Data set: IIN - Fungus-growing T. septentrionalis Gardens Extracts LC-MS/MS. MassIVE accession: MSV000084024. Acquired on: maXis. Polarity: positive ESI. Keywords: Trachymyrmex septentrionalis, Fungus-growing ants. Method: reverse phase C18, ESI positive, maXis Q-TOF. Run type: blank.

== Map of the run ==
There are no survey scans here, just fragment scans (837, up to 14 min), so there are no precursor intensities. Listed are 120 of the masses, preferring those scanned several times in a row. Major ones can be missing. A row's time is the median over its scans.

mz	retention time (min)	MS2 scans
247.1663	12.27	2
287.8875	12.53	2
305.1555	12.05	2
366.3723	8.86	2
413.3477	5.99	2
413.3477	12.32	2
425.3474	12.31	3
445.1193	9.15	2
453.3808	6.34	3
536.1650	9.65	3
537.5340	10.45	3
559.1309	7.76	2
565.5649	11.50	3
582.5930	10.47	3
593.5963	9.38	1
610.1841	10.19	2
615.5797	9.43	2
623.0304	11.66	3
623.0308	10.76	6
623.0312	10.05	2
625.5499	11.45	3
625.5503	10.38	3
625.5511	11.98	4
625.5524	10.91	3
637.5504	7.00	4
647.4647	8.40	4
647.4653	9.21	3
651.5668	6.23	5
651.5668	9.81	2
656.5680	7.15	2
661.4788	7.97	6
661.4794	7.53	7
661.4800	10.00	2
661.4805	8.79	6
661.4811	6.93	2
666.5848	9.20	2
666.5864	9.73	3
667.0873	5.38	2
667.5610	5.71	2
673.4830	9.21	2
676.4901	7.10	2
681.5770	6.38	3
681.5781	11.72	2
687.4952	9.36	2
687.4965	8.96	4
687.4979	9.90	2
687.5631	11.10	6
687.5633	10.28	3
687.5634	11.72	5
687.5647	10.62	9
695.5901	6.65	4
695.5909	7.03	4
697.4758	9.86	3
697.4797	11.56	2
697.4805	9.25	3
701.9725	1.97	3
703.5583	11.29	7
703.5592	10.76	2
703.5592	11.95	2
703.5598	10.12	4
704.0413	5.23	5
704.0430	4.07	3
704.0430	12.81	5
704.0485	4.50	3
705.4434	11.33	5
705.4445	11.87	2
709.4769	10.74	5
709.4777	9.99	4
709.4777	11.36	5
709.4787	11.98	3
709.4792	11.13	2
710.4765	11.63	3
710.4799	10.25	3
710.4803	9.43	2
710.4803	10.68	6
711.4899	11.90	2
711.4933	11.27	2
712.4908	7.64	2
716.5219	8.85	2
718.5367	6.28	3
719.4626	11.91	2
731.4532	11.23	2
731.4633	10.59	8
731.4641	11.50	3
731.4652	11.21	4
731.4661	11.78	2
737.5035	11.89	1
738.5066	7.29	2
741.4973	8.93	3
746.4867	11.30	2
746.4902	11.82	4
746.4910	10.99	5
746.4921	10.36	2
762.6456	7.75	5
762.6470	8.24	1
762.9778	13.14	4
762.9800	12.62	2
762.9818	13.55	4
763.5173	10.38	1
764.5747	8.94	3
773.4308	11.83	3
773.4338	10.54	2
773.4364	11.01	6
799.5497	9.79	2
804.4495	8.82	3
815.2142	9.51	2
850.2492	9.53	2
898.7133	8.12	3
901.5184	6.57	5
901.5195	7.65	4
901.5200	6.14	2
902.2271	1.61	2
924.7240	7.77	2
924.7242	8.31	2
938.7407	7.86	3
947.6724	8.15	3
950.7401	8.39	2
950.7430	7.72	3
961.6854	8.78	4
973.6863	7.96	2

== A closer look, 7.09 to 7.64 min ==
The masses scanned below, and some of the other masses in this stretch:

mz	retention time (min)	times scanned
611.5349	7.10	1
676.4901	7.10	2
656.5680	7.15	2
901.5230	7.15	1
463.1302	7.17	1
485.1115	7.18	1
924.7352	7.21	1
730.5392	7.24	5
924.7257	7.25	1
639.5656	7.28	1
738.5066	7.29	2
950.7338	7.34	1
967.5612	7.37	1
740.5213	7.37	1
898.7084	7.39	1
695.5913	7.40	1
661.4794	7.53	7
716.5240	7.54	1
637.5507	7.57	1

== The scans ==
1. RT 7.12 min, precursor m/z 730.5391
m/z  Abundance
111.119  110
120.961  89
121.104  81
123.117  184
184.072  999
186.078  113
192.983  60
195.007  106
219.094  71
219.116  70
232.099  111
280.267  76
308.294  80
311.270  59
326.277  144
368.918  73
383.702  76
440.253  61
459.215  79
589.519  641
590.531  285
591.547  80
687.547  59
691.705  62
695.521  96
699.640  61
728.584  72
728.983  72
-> Ion formula probably C40H77NO8P+. Estimated probability 0.86. Class: Glycerophospholipids.
Annotated peaks:
123.117 C9H15+
184.072 C5H15NO4P+
219.116 C17H15+
308.294 C20H38NO+
589.519 C38H69O4+

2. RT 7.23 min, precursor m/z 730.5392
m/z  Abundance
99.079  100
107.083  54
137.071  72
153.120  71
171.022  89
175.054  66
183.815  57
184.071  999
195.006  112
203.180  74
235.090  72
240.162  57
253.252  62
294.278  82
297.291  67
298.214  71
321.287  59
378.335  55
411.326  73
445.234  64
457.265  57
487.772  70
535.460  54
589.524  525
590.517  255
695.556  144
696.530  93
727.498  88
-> Ion formula probably C40H77NO8P+. Estimated probability 0.81. Class: Glycerophospholipids.
Annotated peaks:
203.180 C15H23+
253.252 C17H33O+
294.278 C19H36NO+
378.335 C24H44NO2+
445.234 C22H38O7P+
589.524 C38H69O4+
590.517 C37H68NO4+

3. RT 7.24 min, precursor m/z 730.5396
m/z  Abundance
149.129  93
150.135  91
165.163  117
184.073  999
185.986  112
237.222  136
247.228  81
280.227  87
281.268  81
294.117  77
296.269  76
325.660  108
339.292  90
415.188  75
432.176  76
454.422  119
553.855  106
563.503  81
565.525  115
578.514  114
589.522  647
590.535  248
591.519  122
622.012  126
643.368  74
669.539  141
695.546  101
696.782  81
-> Ion formula probably C40H77NO8P+. Estimated probability 0.80. Class: Glycerophospholipids.
Annotated peaks:
165.163 C12H21+
184.073 C5H15NO4P+
237.222 C16H29O+
247.228 C14H31O3+
280.227 C17H30NO2+
454.422 C28H56NO3+
563.503 C36H67O4+
578.514 C36H68NO4+
589.522 C38H69O4+

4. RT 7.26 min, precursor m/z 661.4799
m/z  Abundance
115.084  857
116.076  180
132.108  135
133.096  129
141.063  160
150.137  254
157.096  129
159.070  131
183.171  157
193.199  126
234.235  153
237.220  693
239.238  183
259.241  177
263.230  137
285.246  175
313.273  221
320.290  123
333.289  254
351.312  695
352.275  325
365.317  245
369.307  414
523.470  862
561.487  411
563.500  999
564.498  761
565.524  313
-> Ion formula probably C36H70O8P+.

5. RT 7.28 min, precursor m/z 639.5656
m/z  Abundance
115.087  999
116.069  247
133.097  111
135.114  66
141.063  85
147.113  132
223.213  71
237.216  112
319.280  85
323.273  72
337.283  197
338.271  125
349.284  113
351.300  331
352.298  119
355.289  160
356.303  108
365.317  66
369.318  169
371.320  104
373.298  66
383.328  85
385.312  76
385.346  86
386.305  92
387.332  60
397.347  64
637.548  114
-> C38H75N2O5+; most likely C38H74N2O5 as [M+H]+. No structure assigned. Estimated probability 1.00.
Annotated peaks:
115.087 C5H11N2O+
116.069 C5H10NO2+
133.097 C5H13N2O2+
135.114 C5H15N2O2+
147.113 C6H15N2O2+
323.273 C24H35+
337.283 C20H37N2O2+
349.284 C21H37N2O2+
351.300 C21H39N2O2+
365.317 C22H41N2O2+
383.328 C22H43N2O3+
Structure candidates for C38H74N2O5 [M+H]+, most likely first:
CCCCCCCCCCCCCCCCCC(=O)OC(CCCCCCC)CCCCCCC(=O)NC(CCCN)C(=O)O: 0.15
CCCCCCCCCCCCCCCCC(=O)OC(CCCCCCCC)CCCCCCC(=O)NC(CCCN)C(=O)O: 0.10
CCCCCCCCCCCCCCCCC(=O)OC(CCCCCCCCCCCCC)CC(=O)NC(CCCN)C(=O)O (in silico): 0.03
none of these: 0.72

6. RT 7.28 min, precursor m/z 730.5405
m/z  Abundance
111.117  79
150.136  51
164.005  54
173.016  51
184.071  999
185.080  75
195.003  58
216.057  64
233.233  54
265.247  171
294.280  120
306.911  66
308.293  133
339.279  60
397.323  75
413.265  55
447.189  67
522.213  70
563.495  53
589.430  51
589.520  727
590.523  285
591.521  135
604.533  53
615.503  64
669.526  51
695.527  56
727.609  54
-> Ion formula probably C40H77NO8P+.

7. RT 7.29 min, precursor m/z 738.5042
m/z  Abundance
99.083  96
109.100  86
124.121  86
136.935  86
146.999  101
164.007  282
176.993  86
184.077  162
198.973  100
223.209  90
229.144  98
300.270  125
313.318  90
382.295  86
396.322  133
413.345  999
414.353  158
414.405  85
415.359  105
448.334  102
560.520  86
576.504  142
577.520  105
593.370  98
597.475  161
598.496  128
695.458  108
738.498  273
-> A weak lead: PE 34:2, C39H74NO8P, [M+Na]+. Estimated probability 0.56.
Annotated peaks:
164.007 C2H8NNaO4P+
184.077 C12H10NO+
229.144 C12H21O4+
300.270 C21H34N+
413.345 C28H45O2+
414.405 C27H53NNa+
415.359 C28H47O2+
695.458 C37H69NaO8P+
738.498 C39H74NNaO8P+ precursor

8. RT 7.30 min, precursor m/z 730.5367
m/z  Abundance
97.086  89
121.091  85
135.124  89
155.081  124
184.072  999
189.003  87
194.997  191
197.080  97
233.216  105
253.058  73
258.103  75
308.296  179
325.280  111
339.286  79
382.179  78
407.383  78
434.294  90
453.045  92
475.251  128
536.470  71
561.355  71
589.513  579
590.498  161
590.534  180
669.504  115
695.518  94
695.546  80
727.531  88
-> Ion formula probably C40H77NO8P+. Estimated probability 0.85.
Annotated peaks:
184.072 C5H15NO4P+
197.080 C10H13O4+
308.296 C20H38NO+
339.286 C21H39O3+
536.470 C33H62NO4+
561.355 C29H54O8P+

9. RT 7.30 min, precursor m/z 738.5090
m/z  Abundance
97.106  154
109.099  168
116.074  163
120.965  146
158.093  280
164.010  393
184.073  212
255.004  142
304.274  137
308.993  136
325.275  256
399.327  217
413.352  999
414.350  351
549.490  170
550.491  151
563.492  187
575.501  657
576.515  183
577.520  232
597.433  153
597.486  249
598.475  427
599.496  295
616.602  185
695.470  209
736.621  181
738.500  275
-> Ranked ion formulas (unconfirmed): C41H73NO8P+ 0.18.

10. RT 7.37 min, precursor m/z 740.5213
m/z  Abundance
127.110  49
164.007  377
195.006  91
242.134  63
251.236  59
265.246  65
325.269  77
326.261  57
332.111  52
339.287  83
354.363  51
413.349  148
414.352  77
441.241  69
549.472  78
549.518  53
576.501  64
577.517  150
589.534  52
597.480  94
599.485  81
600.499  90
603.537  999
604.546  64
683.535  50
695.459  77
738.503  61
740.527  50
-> C41H75NO8P+; most likely C41H74NO8P as [M+H]+. No structure assigned. Estimated probability 0.85. Class: Glycerophospholipids. This scan alone may not settle the call.
Annotated peaks:
251.236 C17H31O+
339.287 C21H39O3+
441.241 C23H38O6P+
576.501 C36H66NO4+
577.517 C37H69O4+
600.499 C38H66NO4+
603.537 C39H71O4+
695.459 C39H68O8P+
740.527 C41H75NO8P+ precursor

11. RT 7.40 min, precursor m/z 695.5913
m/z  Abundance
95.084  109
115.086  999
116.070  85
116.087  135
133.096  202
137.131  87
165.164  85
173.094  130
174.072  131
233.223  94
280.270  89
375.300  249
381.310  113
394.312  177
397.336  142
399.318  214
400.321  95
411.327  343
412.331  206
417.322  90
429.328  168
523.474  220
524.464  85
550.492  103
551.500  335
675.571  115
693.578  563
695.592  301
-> Fragments with one fitting formula: 165.164 C12H21+, 133.096 C5H13N2O2+, 116.070 C5H10NO2+, 115.086 C5H11N2O+.

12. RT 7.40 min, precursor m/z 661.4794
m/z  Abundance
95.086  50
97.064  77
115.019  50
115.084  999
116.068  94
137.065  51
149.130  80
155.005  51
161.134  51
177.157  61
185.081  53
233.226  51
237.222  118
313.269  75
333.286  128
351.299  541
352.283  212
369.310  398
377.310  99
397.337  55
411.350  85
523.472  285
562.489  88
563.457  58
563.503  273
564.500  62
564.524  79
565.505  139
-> Losses from the precursor: H3PO4 to 563.503. Fragments with one fitting formula: 161.134 C12H17+.

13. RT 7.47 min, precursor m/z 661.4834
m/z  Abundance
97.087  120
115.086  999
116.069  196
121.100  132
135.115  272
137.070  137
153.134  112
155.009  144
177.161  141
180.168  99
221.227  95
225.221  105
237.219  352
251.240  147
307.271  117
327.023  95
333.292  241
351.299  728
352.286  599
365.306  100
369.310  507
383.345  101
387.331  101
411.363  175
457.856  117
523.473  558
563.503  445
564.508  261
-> Losses from the precursor: H3PO4 to 563.503. Fragments with one fitting formula: 116.069 C5H10NO2+, 115.086 C5H11N2O+.

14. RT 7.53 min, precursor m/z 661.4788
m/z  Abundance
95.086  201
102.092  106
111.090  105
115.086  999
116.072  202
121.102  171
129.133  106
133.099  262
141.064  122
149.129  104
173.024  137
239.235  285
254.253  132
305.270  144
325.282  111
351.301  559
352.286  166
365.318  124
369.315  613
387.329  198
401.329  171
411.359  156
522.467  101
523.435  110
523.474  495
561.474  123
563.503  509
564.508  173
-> Losses from the precursor: H3PO4 to 563.503. Fragments with one fitting formula: 121.102 C9H13+, 115.086 C5H11N2O+, 102.092 C5H12NO+, 95.086 C7H11+.

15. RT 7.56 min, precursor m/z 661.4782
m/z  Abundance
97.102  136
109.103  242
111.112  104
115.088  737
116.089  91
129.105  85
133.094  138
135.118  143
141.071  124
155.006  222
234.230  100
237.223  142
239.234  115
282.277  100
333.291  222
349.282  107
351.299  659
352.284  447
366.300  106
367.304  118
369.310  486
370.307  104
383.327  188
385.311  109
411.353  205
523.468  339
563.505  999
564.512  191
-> Losses from the precursor: H3PO4 to 563.505. Fragments with one fitting formula: 141.071 C11H9+, 135.118 C10H15+, 115.088 C5H11N2O+, 97.102 C7H13+.

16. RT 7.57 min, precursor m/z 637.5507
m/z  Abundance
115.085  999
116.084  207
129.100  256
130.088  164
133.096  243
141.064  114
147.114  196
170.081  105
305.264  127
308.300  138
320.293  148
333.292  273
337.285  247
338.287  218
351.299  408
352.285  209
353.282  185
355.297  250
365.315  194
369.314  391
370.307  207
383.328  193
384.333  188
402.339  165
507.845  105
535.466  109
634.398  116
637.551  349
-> Ion formula probably C38H73N2O5+. Estimated probability 0.67.
Annotated peaks:
133.096 C5H13N2O2+
141.064 C6H9N2O2+
147.114 C6H15N2O2+
170.081 C8H12NO3+
320.293 C21H38NO+
333.292 C21H37N2O+
337.285 C20H37N2O2+
338.287 C24H36N+
351.299 C21H39N2O2+
352.285 C21H38NO3+
353.282 C20H37N2O3+
355.297 C20H39N2O3+
365.315 C22H41N2O2+
383.328 C22H43N2O3+
535.466 C36H59N2O+
637.551 C38H73N2O5+ precursor
Structure candidates for C38H72N2O5 [M+H]+, most likely first:
CCCCCCCC=CCCCCCCCC(=O)OC(CCCCCCCC)CCCCCCC(=O)NC(CCCN)C(=O)O: 0.13
CCCCCCCCC=CCCCCCCCC(=O)OC(CCCCCCC)CCCCCCC(=O)NC(CCCN)C(=O)O: 0.10
CCCCCCC=CCCCCCCCC(=O)OC(CCCCCCCC)CCCCCCCC(=O)NC(CCCN)C(=O)O: 0.07
CCCCC=CCCCCCCCC(=O)OC(CCCCCCCCCC)CCCCCCCC(=O)NC(CCCN)C(=O)O: 0.03
none of these: 0.67

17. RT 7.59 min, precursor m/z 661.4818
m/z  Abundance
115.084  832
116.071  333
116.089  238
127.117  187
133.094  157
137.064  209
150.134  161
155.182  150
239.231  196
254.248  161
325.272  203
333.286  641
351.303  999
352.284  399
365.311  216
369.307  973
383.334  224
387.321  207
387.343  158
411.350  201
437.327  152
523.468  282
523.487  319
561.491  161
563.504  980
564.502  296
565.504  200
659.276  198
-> Losses from the precursor: H3PO4 to 563.504. Fragments with one fitting formula: 116.071 C5H10NO2+.

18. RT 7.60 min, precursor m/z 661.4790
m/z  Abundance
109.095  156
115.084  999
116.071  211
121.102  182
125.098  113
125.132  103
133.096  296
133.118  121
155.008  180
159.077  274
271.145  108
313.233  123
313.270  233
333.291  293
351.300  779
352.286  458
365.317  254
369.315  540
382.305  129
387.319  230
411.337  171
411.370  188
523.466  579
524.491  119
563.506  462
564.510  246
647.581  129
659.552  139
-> Losses from the precursor: H3PO4 to 563.506. Fragments with one fitting formula: 133.096 C5H13N2O2+, 125.132 C9H17+, 121.102 C9H13+, 116.071 C5H10NO2+.

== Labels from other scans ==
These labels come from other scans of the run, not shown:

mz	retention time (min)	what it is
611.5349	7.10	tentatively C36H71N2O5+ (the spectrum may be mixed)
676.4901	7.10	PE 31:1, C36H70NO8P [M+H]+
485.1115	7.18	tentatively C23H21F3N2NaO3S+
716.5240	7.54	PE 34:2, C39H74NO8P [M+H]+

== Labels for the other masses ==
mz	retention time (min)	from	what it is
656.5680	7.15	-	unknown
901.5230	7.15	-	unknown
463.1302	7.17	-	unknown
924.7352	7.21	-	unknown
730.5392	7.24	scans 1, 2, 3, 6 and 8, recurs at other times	tentatively C40H77NO8P+ (perhaps background, or a peak's tail)
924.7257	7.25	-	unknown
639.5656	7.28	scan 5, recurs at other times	probably C38H74N2O5 [M+H]+ (perhaps background, or a peak's tail)
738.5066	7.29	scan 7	tentatively PE 34:2, C39H74NO8P [M+Na]+
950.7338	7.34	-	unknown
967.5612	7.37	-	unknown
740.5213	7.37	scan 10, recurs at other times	probably C41H74NO8P [M+H]+ (perhaps background, or a peak's tail)
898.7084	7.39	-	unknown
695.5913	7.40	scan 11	unknown
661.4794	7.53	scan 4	tentatively C36H70O8P+
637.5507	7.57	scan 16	tentatively C38H73N2O5+